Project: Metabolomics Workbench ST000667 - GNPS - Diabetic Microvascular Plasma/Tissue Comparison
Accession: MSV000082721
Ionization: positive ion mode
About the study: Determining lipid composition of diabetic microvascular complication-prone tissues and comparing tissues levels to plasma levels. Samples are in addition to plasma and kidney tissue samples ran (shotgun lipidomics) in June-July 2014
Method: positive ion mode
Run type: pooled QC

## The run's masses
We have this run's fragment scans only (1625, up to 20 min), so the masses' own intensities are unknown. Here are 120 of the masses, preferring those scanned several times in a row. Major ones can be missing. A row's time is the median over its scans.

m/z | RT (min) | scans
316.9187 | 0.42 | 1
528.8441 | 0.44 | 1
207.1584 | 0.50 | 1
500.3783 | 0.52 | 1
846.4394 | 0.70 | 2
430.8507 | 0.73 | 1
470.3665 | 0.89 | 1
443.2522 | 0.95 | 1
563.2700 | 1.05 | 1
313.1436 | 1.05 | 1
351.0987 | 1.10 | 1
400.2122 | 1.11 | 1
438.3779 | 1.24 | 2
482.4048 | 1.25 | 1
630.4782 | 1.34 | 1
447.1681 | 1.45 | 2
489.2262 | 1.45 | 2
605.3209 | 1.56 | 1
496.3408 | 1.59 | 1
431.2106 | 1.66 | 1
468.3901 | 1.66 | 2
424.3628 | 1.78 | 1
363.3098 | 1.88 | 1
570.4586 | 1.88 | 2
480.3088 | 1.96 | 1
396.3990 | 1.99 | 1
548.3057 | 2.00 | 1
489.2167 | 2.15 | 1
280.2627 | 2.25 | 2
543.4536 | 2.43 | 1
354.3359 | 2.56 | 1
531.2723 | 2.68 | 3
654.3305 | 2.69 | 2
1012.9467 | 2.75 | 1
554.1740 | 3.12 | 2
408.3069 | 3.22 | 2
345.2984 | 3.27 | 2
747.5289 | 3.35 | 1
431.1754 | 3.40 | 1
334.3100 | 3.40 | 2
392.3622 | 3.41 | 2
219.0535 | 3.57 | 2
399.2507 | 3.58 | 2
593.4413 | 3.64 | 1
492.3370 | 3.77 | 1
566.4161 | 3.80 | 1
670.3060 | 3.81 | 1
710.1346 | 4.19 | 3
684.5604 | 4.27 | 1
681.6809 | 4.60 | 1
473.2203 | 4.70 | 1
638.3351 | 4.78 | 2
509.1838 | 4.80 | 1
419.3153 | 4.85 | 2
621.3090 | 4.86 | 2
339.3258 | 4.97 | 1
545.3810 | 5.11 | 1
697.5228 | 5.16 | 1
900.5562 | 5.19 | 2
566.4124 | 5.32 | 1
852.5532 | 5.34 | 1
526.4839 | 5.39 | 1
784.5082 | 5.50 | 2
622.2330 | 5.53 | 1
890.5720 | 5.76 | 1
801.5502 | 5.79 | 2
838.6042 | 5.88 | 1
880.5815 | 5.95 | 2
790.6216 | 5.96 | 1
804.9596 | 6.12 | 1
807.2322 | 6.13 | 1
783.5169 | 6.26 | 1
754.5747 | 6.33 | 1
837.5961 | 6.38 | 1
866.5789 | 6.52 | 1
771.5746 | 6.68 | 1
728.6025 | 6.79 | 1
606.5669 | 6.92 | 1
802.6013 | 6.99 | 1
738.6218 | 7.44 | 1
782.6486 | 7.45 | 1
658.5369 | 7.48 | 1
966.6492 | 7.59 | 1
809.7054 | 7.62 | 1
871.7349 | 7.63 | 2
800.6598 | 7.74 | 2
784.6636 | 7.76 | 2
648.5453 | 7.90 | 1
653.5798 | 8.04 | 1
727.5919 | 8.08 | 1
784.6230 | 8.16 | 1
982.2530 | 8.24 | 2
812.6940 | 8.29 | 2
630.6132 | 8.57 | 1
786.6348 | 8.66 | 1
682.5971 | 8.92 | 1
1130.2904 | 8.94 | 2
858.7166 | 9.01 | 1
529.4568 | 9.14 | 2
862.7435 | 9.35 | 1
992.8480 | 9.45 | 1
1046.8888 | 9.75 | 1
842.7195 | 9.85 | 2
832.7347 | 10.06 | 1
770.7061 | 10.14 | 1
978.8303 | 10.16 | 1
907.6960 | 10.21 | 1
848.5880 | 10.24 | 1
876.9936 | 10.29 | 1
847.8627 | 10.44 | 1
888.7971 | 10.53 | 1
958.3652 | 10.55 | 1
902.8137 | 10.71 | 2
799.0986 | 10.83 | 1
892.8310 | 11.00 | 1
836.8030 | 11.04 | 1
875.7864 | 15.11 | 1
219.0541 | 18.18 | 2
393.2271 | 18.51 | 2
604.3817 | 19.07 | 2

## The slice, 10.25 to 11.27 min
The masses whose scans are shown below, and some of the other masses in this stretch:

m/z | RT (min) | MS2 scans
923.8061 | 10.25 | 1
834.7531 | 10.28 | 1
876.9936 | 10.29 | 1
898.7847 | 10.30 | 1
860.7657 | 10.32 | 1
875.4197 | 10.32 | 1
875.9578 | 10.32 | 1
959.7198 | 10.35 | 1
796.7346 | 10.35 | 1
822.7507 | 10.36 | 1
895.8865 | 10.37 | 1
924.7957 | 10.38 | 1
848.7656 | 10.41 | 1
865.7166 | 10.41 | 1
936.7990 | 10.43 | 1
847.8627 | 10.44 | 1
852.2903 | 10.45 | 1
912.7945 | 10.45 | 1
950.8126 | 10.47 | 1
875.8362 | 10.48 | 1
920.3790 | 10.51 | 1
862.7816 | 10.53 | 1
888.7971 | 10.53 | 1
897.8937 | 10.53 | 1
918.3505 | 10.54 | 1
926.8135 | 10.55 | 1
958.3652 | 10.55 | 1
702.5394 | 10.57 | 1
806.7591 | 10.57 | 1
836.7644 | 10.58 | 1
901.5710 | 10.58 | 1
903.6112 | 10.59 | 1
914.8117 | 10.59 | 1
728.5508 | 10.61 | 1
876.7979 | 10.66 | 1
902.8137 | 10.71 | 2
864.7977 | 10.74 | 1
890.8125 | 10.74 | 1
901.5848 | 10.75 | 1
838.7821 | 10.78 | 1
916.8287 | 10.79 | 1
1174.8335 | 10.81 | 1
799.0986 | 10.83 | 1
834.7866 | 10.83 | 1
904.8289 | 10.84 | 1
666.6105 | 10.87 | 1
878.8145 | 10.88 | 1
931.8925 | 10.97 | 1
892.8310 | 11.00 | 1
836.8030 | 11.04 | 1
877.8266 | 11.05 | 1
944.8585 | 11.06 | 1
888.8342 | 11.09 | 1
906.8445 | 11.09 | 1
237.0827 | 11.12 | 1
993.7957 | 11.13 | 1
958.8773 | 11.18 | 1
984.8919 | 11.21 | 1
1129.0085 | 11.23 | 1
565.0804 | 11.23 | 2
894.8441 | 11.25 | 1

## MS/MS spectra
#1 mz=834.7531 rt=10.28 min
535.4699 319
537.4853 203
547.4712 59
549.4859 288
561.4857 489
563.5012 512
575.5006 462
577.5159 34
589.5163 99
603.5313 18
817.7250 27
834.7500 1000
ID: Level 3: TG 49:2 | C52H96O6 | [M+NH4]+.
Peaks:
535.4699 = C34H63O4+
547.4712 = C35H63O4+
549.4859 = C35H65O4+
561.4857 = C36H65O4+
563.5012 = C36H67O4+
817.7250 = C52H97O6+ (loss of NH3)
834.7500 = precursor

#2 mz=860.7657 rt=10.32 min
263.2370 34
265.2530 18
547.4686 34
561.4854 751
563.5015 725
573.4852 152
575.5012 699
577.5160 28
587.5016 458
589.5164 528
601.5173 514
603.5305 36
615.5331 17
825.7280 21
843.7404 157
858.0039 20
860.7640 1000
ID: Level 3: TG 51:3 | C54H98O6 | [M+NH4]+.
Peaks:
263.2370 = C18H31O+
561.4854 = C36H65O4+
563.5015 = C36H67O4+
573.4852 = C37H65O4+
575.5012 = C37H67O4+
587.5016 = C38H67O4+
589.5164 = C38H69O4+
601.5173 = C39H69O4+
843.7404 = C54H99O6+ (loss of NH3)
860.7640 = precursor

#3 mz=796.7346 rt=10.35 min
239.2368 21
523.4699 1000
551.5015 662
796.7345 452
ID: [M+NH4]+ of TG 46:0, C49H94O6 (rule-based lipid annotation).
Peaks:
523.4699 = C33H63O4+
551.5015 = C35H67O4+
796.7345 = precursor

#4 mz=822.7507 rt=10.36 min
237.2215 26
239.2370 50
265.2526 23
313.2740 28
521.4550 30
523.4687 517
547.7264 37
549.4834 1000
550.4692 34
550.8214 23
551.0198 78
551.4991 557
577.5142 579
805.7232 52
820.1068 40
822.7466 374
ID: Ion formula C51H100NO6+; adduct and structure open. This scan alone may not settle the call.

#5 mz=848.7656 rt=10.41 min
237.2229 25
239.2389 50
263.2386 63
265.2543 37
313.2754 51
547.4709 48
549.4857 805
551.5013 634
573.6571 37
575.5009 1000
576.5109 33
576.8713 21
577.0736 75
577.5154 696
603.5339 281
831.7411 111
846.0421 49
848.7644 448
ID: [M+NH4]+ of TG 50:2, C53H98O6 (rule-based lipid annotation).
Peaks:
239.2389 = C16H31O+
263.2386 = C18H31O+
313.2754 = C19H37O3+
547.4709 = C35H63O4+
549.4857 = C35H65O4+
551.5013 = C35H67O4+
575.5009 = C37H67O4+
603.5339 = C39H71O4+
831.7411 = C53H99O6+ (loss of NH3)
848.7644 = precursor

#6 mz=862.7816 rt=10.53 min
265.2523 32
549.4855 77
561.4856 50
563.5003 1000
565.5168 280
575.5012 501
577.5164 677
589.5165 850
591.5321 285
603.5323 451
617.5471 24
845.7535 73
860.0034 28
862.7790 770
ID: Level 3: TG 51:2 | C54H100O6 | [M+NH4]+.
Peaks:
549.4855 = C35H65O4+
561.4856 = C36H65O4+
565.5168 = C36H69O4+
575.5012 = C37H67O4+
577.5164 = C37H69O4+
589.5165 = C38H69O4+
591.5321 = C38H71O4+
603.5323 = C39H71O4+
862.7790 = precursor

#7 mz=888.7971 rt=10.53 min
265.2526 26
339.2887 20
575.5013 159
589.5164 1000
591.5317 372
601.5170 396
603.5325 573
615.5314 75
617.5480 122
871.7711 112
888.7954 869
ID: Level 3: TG 53:3 | C56H102O6 | [M+NH4]+.
Peaks:
575.5013 = C37H67O4+
601.5170 = C39H69O4+
603.5325 = C39H71O4+
617.5480 = C40H73O4+
871.7711 = C56H103O6+ (loss of NH3)
888.7954 = precursor

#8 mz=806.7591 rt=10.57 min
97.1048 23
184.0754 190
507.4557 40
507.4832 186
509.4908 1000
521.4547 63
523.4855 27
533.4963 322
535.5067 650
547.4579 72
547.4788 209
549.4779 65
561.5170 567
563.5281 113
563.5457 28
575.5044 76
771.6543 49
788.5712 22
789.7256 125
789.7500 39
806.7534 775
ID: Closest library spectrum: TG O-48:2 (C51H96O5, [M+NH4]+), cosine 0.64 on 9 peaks; too weak to name it.

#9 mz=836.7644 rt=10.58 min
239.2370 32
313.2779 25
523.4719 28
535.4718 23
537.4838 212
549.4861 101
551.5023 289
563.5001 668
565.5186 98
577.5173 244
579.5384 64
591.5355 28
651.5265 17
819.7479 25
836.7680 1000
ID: triacylglycerol; TG 49:1; C52H98O6; [M+NH4]+. Only the total of carbons and double bonds is known.
Peaks:
239.2370 = C16H31O+
523.4719 = C33H63O4+
549.4861 = C35H65O4+
551.5023 = C35H67O4+
565.5186 = C36H69O4+
577.5173 = C37H69O4+
579.5384 = C37H71O4+
591.5355 = C38H71O4+
836.7680 = precursor

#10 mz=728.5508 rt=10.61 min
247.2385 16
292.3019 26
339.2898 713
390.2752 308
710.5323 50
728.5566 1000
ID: C41H79NO7P+; most likely C41H78NO7P as [M+H]+. No structure assigned. Likely class: Glycerophospholipids.
Peaks:
339.2898 = C21H39O3+
390.2752 = C20H41NO4P+
728.5566 = precursor

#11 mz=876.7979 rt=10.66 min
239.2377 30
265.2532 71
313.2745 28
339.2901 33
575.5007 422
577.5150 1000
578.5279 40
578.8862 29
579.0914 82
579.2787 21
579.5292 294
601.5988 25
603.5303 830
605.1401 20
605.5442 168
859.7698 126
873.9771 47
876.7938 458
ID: [M+NH4]+ of TG 52:2, C55H102O6 (rule-based lipid annotation).
Peaks:
265.2532 = C18H33O+
876.7938 = precursor

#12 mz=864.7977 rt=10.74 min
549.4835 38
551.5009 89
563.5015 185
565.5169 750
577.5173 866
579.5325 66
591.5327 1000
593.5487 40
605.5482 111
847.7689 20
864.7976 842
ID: Lipid: TG 51:1 (C54H102O6, [M+NH4]+).
Peaks:
551.5009 = C35H67O4+
563.5015 = C36H67O4+
565.5169 = C36H69O4+
577.5173 = C37H69O4+
579.5325 = C37H71O4+
591.5327 = C38H71O4+
593.5487 = C38H73O4+
605.5482 = C39H73O4+
864.7976 = precursor

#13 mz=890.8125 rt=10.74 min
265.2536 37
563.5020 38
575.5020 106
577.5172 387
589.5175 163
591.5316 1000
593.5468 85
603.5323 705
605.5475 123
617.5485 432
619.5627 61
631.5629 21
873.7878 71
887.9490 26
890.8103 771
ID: [M+NH4]+ of TG 53:2, C56H104O6 (rule-based lipid annotation).
Peaks:
575.5020 = C37H67O4+
577.5172 = C37H69O4+
589.5175 = C38H69O4+
603.5323 = C39H71O4+
617.5485 = C40H73O4+
873.7878 = C56H105O6+ (loss of NH3)
890.8103 = precursor

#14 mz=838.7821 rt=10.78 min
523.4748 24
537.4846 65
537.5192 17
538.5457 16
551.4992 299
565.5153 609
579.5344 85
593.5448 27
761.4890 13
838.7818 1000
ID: Lipid: TG 49:0 (C52H100O6, [M+NH4]+).
Peaks:
579.5344 = C37H71O4+
838.7818 = precursor

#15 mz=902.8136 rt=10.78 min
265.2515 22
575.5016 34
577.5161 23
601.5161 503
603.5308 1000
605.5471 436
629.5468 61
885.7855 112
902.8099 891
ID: triacylglycerol; TG 54:3; C57H104O6; [M+NH4]+.

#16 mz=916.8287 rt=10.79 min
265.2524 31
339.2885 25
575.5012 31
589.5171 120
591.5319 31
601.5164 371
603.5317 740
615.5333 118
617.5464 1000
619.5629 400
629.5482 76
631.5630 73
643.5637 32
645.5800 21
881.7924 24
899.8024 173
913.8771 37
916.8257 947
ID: Level 3: TG 55:3 | C58H106O6 | [M+NH4]+.
Peaks:
589.5171 = C38H69O4+
601.5164 = C39H69O4+
615.5333 = C40H71O4+
629.5482 = C41H73O4+
899.8024 = C58H107O6+ (loss of NH3)
916.8257 = precursor

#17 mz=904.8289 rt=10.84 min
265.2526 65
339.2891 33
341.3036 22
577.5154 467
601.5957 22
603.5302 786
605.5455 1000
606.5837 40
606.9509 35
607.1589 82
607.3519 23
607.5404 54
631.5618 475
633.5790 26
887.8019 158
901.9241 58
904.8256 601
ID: Level 3: TG 54:2 | C57H106O6 | [M+NH4]+.
Peaks:
265.2526 = C18H33O+
606.5837 = C39H76NO3+
904.8256 = precursor

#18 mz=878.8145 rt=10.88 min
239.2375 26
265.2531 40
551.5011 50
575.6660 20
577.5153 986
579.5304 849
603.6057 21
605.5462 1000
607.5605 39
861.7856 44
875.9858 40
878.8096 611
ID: Lipid: TG 52:1 (C55H104O6, [M+NH4]+). Sum composition; the individual chains are not resolved.
Peaks:
551.5011 = C35H67O4+
878.8096 = precursor

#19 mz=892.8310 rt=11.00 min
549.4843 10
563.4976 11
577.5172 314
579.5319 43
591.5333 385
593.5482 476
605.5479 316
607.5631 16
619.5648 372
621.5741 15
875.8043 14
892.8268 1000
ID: [M+NH4]+ of TG 53:1, C56H106O6 (rule-based lipid annotation).
Peaks:
577.5172 = C37H69O4+
591.5333 = C38H71O4+
593.5482 = C38H73O4+
605.5479 = C39H73O4+
619.5648 = C40H75O4+
892.8268 = precursor

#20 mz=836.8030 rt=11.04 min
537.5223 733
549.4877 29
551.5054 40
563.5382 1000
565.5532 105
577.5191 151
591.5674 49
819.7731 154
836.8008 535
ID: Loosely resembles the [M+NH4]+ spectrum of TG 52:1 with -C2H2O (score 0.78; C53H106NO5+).

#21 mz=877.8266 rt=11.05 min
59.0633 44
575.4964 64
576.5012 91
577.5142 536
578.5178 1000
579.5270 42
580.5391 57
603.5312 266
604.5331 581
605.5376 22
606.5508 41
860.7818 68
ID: Tentative composition C55H109N2O5+. Another ion of the same compound would help confirm this.

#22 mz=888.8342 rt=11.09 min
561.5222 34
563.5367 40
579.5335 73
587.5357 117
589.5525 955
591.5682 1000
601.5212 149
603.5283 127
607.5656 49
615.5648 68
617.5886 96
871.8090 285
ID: Ion formula C57H110NO5+; adduct and structure open. This scan alone may not settle the call.

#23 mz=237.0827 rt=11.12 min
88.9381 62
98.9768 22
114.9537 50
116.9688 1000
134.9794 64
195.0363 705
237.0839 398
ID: Reads as inorganic or metal-containing ion.

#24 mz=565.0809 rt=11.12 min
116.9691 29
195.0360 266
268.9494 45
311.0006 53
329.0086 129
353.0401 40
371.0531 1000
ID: Ranked ion formulas (unconfirmed): C16H27N2O16P2+, score 0.24.

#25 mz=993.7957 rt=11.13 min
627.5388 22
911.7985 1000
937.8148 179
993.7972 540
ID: A weak lead: PC 50:5, C58H106NO8P, [M+NH4]+.

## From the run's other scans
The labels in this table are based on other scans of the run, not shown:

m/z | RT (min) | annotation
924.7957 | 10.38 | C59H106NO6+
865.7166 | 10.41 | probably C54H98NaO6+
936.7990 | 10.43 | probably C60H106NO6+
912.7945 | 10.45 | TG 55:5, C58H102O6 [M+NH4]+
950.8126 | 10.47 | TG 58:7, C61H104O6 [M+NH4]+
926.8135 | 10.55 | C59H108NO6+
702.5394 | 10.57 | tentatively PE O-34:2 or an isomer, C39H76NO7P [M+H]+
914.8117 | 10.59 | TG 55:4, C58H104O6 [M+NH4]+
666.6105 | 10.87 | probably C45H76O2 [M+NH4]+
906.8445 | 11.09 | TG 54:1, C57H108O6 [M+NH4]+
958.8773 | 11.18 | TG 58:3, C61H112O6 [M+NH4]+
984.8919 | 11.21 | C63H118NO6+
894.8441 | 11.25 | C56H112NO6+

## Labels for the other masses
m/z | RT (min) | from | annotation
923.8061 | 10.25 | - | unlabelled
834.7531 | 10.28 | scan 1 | TG 49:2, C52H96O6 [M+NH4]+
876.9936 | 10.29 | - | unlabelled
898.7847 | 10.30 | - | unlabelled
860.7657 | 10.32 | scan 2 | TG 51:3, C54H98O6 [M+NH4]+
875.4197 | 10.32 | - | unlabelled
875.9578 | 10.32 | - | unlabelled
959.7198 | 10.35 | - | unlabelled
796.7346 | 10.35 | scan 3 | TG 46:0, C49H94O6 [M+NH4]+
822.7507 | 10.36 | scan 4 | probably C51H100NO6+
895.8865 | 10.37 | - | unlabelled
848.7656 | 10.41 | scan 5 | TG 50:2, C53H98O6 [M+NH4]+
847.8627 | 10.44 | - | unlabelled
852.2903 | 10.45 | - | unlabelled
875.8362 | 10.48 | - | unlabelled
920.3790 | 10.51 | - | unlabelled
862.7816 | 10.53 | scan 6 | TG 51:2, C54H100O6 [M+NH4]+
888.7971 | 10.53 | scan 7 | TG 53:3, C56H102O6 [M+NH4]+
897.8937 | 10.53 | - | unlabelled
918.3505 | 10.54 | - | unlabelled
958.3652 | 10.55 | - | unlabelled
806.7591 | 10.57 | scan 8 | unlabelled
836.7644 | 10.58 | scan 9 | TG 49:1, C52H98O6 [M+NH4]+
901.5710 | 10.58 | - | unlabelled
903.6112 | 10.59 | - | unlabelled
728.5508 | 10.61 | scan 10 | probably C41H78NO7P [M+H]+
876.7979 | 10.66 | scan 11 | TG 52:2, C55H102O6 [M+NH4]+
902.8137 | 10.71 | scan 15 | TG 54:3, C57H104O6 [M+NH4]+
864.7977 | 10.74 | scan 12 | TG 51:1, C54H102O6 [M+NH4]+
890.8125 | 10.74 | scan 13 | TG 53:2, C56H104O6 [M+NH4]+
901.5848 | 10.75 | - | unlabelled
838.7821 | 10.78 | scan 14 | TG 49:0, C52H100O6 [M+NH4]+
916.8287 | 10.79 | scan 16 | TG 55:3, C58H106O6 [M+NH4]+
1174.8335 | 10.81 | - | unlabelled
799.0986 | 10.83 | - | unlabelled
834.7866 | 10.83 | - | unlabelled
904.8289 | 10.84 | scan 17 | TG 54:2, C57H106O6 [M+NH4]+
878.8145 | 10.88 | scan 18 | TG 52:1, C55H104O6 [M+NH4]+
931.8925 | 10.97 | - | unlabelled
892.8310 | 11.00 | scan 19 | TG 53:1, C56H106O6 [M+NH4]+
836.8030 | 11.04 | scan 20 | unlabelled
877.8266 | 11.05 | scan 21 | tentatively C55H109N2O5+
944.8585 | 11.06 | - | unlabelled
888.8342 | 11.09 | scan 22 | probably C57H110NO5+
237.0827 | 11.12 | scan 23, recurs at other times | probably an inorganic or metal-containing ion (perhaps background, or a peak's tail)
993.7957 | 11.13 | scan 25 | tentatively PC 50:5, C58H106NO8P [M+NH4]+
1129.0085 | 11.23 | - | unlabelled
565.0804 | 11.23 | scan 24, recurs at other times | unlabelled (perhaps background, or a peak's tail)